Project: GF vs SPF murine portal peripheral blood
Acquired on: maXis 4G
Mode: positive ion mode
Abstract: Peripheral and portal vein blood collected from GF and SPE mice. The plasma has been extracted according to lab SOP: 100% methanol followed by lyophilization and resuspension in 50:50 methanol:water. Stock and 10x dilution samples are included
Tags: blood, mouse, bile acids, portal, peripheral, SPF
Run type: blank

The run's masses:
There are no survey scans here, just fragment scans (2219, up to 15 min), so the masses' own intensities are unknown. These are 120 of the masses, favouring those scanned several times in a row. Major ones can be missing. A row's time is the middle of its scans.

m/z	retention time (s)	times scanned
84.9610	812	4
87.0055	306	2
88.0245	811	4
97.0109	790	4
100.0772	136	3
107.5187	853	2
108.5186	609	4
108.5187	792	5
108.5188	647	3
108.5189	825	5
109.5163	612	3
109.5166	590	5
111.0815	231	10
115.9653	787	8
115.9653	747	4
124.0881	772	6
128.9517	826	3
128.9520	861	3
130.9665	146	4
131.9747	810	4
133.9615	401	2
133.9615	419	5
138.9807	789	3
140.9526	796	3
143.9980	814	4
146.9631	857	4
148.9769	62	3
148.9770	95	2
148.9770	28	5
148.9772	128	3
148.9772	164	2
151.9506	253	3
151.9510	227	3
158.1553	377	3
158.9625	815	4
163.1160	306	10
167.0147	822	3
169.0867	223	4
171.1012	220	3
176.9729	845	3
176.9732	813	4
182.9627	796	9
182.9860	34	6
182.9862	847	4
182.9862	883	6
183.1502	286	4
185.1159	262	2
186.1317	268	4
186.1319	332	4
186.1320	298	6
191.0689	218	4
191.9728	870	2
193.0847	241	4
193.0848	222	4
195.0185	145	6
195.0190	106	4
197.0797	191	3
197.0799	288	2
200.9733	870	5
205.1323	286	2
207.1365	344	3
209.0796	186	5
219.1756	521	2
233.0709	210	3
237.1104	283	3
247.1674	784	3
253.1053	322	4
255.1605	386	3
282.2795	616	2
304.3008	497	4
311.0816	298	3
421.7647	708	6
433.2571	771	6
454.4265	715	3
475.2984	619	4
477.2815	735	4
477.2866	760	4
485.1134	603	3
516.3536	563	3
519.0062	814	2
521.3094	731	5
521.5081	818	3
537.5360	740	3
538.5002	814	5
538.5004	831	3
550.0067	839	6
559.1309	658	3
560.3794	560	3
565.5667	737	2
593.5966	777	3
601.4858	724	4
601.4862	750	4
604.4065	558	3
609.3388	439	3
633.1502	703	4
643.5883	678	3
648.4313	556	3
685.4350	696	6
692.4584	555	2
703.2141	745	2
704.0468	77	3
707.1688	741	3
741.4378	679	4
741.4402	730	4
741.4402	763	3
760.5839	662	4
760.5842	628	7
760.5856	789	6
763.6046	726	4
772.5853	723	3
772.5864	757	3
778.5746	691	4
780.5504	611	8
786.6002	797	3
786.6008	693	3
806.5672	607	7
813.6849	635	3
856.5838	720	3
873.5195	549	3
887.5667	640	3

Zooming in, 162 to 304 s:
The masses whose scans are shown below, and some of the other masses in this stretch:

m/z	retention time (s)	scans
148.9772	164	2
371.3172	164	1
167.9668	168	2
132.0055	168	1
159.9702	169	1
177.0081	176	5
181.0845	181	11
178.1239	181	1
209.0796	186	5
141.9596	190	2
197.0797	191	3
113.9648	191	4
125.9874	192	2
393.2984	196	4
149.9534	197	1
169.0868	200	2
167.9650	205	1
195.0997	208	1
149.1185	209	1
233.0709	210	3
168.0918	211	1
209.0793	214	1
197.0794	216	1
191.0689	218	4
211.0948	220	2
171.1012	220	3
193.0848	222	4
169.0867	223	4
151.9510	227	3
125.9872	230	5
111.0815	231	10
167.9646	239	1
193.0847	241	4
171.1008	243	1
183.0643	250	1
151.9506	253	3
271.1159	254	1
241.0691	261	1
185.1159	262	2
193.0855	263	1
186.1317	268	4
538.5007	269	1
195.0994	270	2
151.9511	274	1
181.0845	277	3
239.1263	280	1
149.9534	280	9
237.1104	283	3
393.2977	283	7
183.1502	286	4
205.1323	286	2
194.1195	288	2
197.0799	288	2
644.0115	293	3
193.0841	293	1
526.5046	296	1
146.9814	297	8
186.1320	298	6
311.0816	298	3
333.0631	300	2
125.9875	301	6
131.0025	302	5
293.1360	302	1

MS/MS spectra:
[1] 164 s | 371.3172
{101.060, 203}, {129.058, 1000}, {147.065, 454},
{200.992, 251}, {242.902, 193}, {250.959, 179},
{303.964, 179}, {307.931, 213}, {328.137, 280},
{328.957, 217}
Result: Ion formula C22H43O4+; adduct and structure open. A better scan would help confirm this. Some main peaks are unassigned, so the spectrum may be mixed.

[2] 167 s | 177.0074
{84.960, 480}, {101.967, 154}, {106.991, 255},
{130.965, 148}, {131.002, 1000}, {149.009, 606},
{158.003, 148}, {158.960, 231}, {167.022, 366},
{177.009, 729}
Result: Probably not a sample metabolite as such: iron adduct ion, FeC4H11NO3+. A better scan would help confirm this. (p = 0.75)

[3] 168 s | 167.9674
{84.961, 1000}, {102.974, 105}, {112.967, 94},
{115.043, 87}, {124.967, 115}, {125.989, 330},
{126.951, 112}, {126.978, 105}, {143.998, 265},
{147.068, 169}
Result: Reads as inorganic or metal-containing ion. (p = 0.65)

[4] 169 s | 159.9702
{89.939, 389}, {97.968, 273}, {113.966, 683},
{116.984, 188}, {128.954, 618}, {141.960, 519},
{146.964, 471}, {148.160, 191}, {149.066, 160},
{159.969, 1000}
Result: Mass differences fit H2O to 141.960, CH2O2 to 113.966.

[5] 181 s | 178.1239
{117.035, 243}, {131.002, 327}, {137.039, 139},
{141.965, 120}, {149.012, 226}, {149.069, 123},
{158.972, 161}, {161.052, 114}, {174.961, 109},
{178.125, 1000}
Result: Tentative composition C11H16NO+. The call may need more than this one scan. Some main peaks are unassigned, so the spectrum may be mixed.

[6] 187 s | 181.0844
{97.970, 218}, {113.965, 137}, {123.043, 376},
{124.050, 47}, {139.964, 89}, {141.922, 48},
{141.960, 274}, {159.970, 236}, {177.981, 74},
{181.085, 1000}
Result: Reads as inorganic or metal-containing ion. A better scan would help confirm this. (p = 0.77)

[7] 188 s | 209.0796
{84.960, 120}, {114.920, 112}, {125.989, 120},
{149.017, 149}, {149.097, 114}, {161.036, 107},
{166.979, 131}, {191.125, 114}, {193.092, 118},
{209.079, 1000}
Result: Tentative composition C9H14NaO4+. The call may need more than this one scan. Some main peaks are unassigned, so the spectrum may be mixed.

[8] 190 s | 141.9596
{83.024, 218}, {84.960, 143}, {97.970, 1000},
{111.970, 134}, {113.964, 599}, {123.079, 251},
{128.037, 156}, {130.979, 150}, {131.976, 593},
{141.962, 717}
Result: Reads as inorganic or metal-containing ion. (p = 0.65)

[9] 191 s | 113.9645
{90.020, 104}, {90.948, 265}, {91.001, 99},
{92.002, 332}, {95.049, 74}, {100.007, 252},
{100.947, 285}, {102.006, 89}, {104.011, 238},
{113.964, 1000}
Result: Probably not a sample metabolite as such: iron adduct ion, FeC2H4NO+. A better scan would help confirm this. (p = 0.92)

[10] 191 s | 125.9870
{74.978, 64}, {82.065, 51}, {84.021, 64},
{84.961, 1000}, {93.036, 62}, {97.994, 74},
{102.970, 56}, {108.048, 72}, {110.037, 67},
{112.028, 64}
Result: Reads as inorganic or metal-containing ion. (p = 0.80)

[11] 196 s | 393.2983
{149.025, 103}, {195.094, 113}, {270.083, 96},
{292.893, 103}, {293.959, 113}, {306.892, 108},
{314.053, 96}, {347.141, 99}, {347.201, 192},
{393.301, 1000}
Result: Ion formula C22H42NaO4+; adduct and structure open. Another ion of the same compound would help confirm this.

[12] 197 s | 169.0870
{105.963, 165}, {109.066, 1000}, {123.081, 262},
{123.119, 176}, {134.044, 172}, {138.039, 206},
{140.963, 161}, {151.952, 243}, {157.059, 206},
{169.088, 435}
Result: Ion formula C9H13O3+; adduct and structure open. A better scan would help confirm this. Some main peaks are unassigned, so the spectrum may be mixed.

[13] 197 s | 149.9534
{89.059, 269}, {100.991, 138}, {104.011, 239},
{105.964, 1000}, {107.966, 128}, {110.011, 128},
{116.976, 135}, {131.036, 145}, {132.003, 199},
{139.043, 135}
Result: Mass differences fit CO2 to 105.964.

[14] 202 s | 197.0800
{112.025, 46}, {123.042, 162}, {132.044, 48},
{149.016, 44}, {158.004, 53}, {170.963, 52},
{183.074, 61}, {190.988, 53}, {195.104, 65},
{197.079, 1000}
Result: No annotation.

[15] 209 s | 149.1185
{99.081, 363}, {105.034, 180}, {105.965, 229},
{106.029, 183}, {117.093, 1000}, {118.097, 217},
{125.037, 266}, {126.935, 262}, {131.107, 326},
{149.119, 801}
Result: Mass differences fit CH4O to 117.093.

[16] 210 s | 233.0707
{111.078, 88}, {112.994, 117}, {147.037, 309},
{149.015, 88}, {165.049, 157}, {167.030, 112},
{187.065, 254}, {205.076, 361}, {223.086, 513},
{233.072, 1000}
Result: Tentative composition C15H9N2O+. A better scan would help confirm this.

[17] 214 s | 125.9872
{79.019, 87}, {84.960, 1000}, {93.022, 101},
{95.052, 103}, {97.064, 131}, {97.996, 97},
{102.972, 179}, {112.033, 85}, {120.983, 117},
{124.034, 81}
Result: Reads as inorganic or metal-containing ion. A better scan would help confirm this. (p = 0.68)

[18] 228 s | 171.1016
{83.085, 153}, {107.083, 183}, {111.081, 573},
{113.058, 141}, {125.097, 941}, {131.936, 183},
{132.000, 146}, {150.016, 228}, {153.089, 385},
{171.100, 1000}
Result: Mass differences fit CH2O2 to 125.097, C2H4O2 to 111.081.

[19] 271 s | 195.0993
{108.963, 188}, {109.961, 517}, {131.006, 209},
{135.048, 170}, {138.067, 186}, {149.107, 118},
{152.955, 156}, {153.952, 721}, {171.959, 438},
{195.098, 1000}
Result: No annotation.

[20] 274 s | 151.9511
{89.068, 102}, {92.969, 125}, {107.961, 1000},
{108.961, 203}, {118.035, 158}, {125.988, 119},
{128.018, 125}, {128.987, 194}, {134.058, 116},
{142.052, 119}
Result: Reads as inorganic or metal-containing ion. (p = 0.65)

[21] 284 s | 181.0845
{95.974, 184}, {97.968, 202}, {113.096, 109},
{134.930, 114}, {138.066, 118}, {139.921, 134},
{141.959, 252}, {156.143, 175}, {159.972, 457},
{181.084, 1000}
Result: No annotation.

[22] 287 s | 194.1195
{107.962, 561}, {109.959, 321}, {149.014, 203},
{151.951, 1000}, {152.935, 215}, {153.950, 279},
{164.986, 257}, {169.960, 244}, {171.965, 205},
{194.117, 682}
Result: Reads as inorganic or metal-containing ion. A better scan would help confirm this. (p = 0.73)

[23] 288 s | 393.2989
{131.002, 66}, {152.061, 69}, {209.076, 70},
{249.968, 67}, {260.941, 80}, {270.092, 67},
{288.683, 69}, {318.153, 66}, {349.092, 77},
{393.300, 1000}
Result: Tentative composition C22H42NaO4+. Another ion of the same compound would help confirm this.

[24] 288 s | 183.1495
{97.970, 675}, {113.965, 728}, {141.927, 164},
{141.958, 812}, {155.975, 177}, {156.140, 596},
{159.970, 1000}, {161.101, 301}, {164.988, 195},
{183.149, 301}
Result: Ion formula C10H19N2O+; adduct and structure open. A better scan would help confirm this. Some main peaks are unassigned, so the spectrum may be mixed.

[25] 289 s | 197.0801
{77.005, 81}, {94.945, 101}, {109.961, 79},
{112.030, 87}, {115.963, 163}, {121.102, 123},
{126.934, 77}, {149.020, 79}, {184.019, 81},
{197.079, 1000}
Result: No confident match or formula.

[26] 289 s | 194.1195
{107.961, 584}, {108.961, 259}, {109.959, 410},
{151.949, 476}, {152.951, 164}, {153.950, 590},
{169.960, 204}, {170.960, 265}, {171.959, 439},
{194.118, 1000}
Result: Reads as inorganic or metal-containing ion. A better scan would help confirm this. (p = 0.73)

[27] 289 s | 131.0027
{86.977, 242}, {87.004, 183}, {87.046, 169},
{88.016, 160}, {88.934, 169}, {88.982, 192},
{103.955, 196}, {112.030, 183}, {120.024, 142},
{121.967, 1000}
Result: No confident match or formula.

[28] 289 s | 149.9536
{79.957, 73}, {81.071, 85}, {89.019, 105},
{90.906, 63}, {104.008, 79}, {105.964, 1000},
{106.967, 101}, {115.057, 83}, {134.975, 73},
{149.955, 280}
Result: Reads as inorganic or metal-containing ion. (p = 0.65)

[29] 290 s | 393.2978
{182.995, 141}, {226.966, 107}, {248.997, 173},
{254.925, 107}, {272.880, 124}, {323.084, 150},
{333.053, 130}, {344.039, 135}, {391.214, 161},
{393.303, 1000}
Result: Tentative composition C22H42NaO4+. Another ion of the same compound would help confirm this. Some main peaks are unassigned, so the spectrum may be mixed.

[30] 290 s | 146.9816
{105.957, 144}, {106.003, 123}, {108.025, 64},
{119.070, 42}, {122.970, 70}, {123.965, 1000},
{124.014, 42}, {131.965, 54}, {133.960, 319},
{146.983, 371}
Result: Reads as inorganic or metal-containing ion. (p = 0.80)

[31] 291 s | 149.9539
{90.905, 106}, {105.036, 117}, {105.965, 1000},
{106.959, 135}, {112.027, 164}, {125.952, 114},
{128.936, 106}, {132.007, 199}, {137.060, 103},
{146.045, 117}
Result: Mass differences fit CO2 to 105.965.

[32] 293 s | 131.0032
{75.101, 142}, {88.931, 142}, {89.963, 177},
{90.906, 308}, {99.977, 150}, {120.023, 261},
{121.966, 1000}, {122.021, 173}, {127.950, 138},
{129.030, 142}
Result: Reads as inorganic or metal-containing ion. (p = 0.65)

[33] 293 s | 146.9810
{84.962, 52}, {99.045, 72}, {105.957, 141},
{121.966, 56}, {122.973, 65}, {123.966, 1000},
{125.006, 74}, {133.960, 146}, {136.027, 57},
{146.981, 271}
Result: Reads as inorganic or metal-containing ion. (p = 0.80)

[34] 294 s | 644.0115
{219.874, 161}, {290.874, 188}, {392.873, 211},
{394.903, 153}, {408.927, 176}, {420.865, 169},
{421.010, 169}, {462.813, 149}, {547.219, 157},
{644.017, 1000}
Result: Reads as inorganic or metal-containing ion. (p = 0.65)

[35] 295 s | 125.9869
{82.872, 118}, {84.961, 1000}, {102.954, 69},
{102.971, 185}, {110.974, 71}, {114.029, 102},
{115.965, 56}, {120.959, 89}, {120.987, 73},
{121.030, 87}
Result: Reads as inorganic or metal-containing ion. A better scan would help confirm this. (p = 0.69)

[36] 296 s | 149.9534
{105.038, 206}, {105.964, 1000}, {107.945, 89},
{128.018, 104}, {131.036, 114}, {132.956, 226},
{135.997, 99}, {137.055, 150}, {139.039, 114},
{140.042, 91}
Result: Mass differences fit CO2 to 105.964.

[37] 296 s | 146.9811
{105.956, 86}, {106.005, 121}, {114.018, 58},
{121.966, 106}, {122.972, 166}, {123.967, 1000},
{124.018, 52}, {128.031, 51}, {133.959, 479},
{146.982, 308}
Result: Reads as inorganic or metal-containing ion. (p = 0.80)

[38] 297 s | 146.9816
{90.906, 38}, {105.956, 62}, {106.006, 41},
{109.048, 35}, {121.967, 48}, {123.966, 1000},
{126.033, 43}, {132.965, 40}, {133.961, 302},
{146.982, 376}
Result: Reads as inorganic or metal-containing ion. (p = 0.80)

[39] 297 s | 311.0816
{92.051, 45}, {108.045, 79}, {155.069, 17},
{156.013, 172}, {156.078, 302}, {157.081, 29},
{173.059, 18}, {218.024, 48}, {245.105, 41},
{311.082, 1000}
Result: [M+H]+ of C12H14N4O4S, probably Sulfadimethoxine, COc1cc(NS(=O)(=O)c2ccc(N)cc2)nc(OC)n1. (p = 0.79). Likely class: Benzene and substituted derivatives.
Assigned peaks: 311.082: C12H15N4O4S+ precursor | 245.105: C12H13N4O2+ loss of H2O2S | 218.024: C6H8N3O4S+ from *S(=O)(=O)Nc1cc(OC)nc(OC)n1 | 156.078: C6H10N3O2+ from *Nc1cc(OC)nc(OC)n1 | 156.013: C6H6NO2S+ from *S(=O)(=O)c1ccc(N)cc1 | 108.045: C6H6NO+ | 92.051: C6H6N+ from *c1ccc(N)cc1
Chance of each structure for C12H14N4O4S [M+H]+: Sulfadimethoxine, COc1cc(NS(=O)(=O)c2ccc(N)cc2)nc(OC)n1, p=79% | sulphamoprine, COc1cc(OC)nc(NS(=O)(=O)c2ccc(N)cc2)n1, p=9% | Sulfadoxine, COc1ncnc(NS(=O)(=O)c2ccc(N)cc2)c1OC, p=5% | none of these, p=7%

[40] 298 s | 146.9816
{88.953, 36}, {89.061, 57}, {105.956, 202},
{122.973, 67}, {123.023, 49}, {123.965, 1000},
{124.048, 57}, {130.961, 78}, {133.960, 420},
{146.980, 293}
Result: Reads as inorganic or metal-containing ion. (p = 0.80)

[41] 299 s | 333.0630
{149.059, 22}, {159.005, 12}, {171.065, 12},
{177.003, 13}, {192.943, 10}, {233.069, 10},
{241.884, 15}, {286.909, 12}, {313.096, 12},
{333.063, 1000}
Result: Appears at about the same time as scan 39, and together they fit one molecule, C12H14N4O4S, as [M+H]+ there and [M+Na]+ here. So this ion is probably C12H14N4NaO4S+.

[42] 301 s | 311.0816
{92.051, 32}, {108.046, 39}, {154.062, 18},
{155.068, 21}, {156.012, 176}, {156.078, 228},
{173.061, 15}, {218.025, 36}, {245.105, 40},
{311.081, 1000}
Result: C12H14N4O4S, seen as [M+H]+. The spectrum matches Sulfadimethoxine, COc1cc(NS(=O)(=O)c2ccc(N)cc2)nc(OC)n1 (MSI level 2). Could also be Sulfadoxine (COc1ncnc(NS(=O)(=O)c2ccc(N)cc2)c1OC). Belongs to Benzene and substituted derivatives.
Assigned peaks: 311.081: C12H15N4O4S+ precursor | 245.105: C12H13N4O2+ loss of H2O2S | 218.025: C6H8N3O4S+ loss of C6H7N | 156.078: C6H10N3O2+ | 156.012: C6H6NO2S+ | 154.062: C6H8N3O2+ | 108.046: C6H6NO+ | 92.051: C6H6N+

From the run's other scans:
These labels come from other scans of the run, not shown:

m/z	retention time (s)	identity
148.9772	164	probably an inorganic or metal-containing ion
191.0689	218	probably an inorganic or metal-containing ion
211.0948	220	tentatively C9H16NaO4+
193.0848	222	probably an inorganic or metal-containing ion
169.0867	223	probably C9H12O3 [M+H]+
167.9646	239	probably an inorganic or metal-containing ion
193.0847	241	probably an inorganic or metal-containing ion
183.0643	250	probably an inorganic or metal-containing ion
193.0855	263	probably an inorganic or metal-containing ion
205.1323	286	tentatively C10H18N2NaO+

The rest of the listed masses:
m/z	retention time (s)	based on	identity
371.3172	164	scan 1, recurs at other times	probably C22H43O4+ (the spectrum may be mixed) (perhaps background, or a peak's tail)
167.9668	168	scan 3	probably an inorganic or metal-containing ion
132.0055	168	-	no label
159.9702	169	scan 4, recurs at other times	no label (perhaps background, or a peak's tail)
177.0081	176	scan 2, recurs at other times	probably an iron adduct ion (perhaps background, or a peak's tail)
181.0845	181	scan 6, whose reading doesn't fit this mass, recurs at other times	no label (perhaps background, or a peak's tail)
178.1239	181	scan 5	tentatively C11H16NO+ (the spectrum may be mixed)
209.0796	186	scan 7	tentatively C9H14NaO4+ (the spectrum may be mixed)
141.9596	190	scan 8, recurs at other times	probably an inorganic or metal-containing ion (perhaps background, or a peak's tail)
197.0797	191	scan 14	no label
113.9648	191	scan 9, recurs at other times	probably an iron adduct ion (perhaps background, or a peak's tail)
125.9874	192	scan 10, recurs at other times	probably an inorganic or metal-containing ion (perhaps background, or a peak's tail)
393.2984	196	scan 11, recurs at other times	probably C22H42NaO4+ (perhaps background, or a peak's tail)
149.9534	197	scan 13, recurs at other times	no label (perhaps background, or a peak's tail)
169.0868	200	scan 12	probably C9H13O3+ (the spectrum may be mixed)
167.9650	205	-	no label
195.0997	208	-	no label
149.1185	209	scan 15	no label
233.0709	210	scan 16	tentatively C15H9N2O+
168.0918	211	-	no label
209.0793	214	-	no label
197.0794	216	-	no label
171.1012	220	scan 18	no label
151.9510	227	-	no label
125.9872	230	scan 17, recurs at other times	probably an inorganic or metal-containing ion (perhaps background, or a peak's tail)
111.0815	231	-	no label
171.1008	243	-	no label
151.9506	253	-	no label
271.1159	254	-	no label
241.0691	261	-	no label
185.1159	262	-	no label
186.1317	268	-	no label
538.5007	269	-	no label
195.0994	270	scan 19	no label
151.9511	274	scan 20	probably an inorganic or metal-containing ion
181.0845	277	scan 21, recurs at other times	no label (perhaps background, or a peak's tail)
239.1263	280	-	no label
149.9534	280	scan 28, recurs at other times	probably an inorganic or metal-containing ion (perhaps background, or a peak's tail)
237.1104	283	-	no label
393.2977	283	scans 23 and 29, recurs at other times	tentatively C22H42NaO4+ (perhaps background, or a peak's tail)
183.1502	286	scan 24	probably C10H19N2O+ (the spectrum may be mixed)
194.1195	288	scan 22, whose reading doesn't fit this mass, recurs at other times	no label (perhaps background, or a peak's tail)
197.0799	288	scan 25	no label
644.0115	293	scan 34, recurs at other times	probably an inorganic or metal-containing ion (perhaps background, or a peak's tail)
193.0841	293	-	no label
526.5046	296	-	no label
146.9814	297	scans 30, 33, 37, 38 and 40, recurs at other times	probably an inorganic or metal-containing ion (perhaps background, or a peak's tail)
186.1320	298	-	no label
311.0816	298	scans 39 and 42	likely Sulfadimethoxine, C12H14N4O4S [M+H]+, often an added standard
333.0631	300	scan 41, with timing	probably [M+Na]+ of the molecule that gives 311.0816 (likely Sulfadimethoxine), often an added standard
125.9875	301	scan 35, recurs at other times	probably an inorganic or metal-containing ion (perhaps background, or a peak's tail)
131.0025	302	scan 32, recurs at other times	probably an inorganic or metal-containing ion (perhaps background, or a peak's tail)
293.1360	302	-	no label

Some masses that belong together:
- At 298 s, 2 masses probably come from one molecule, likely Sulfadimethoxine (C12H14N4O4S), often an added standard: 311.0816 [M+H]+ and 333.0631 [M+Na]+.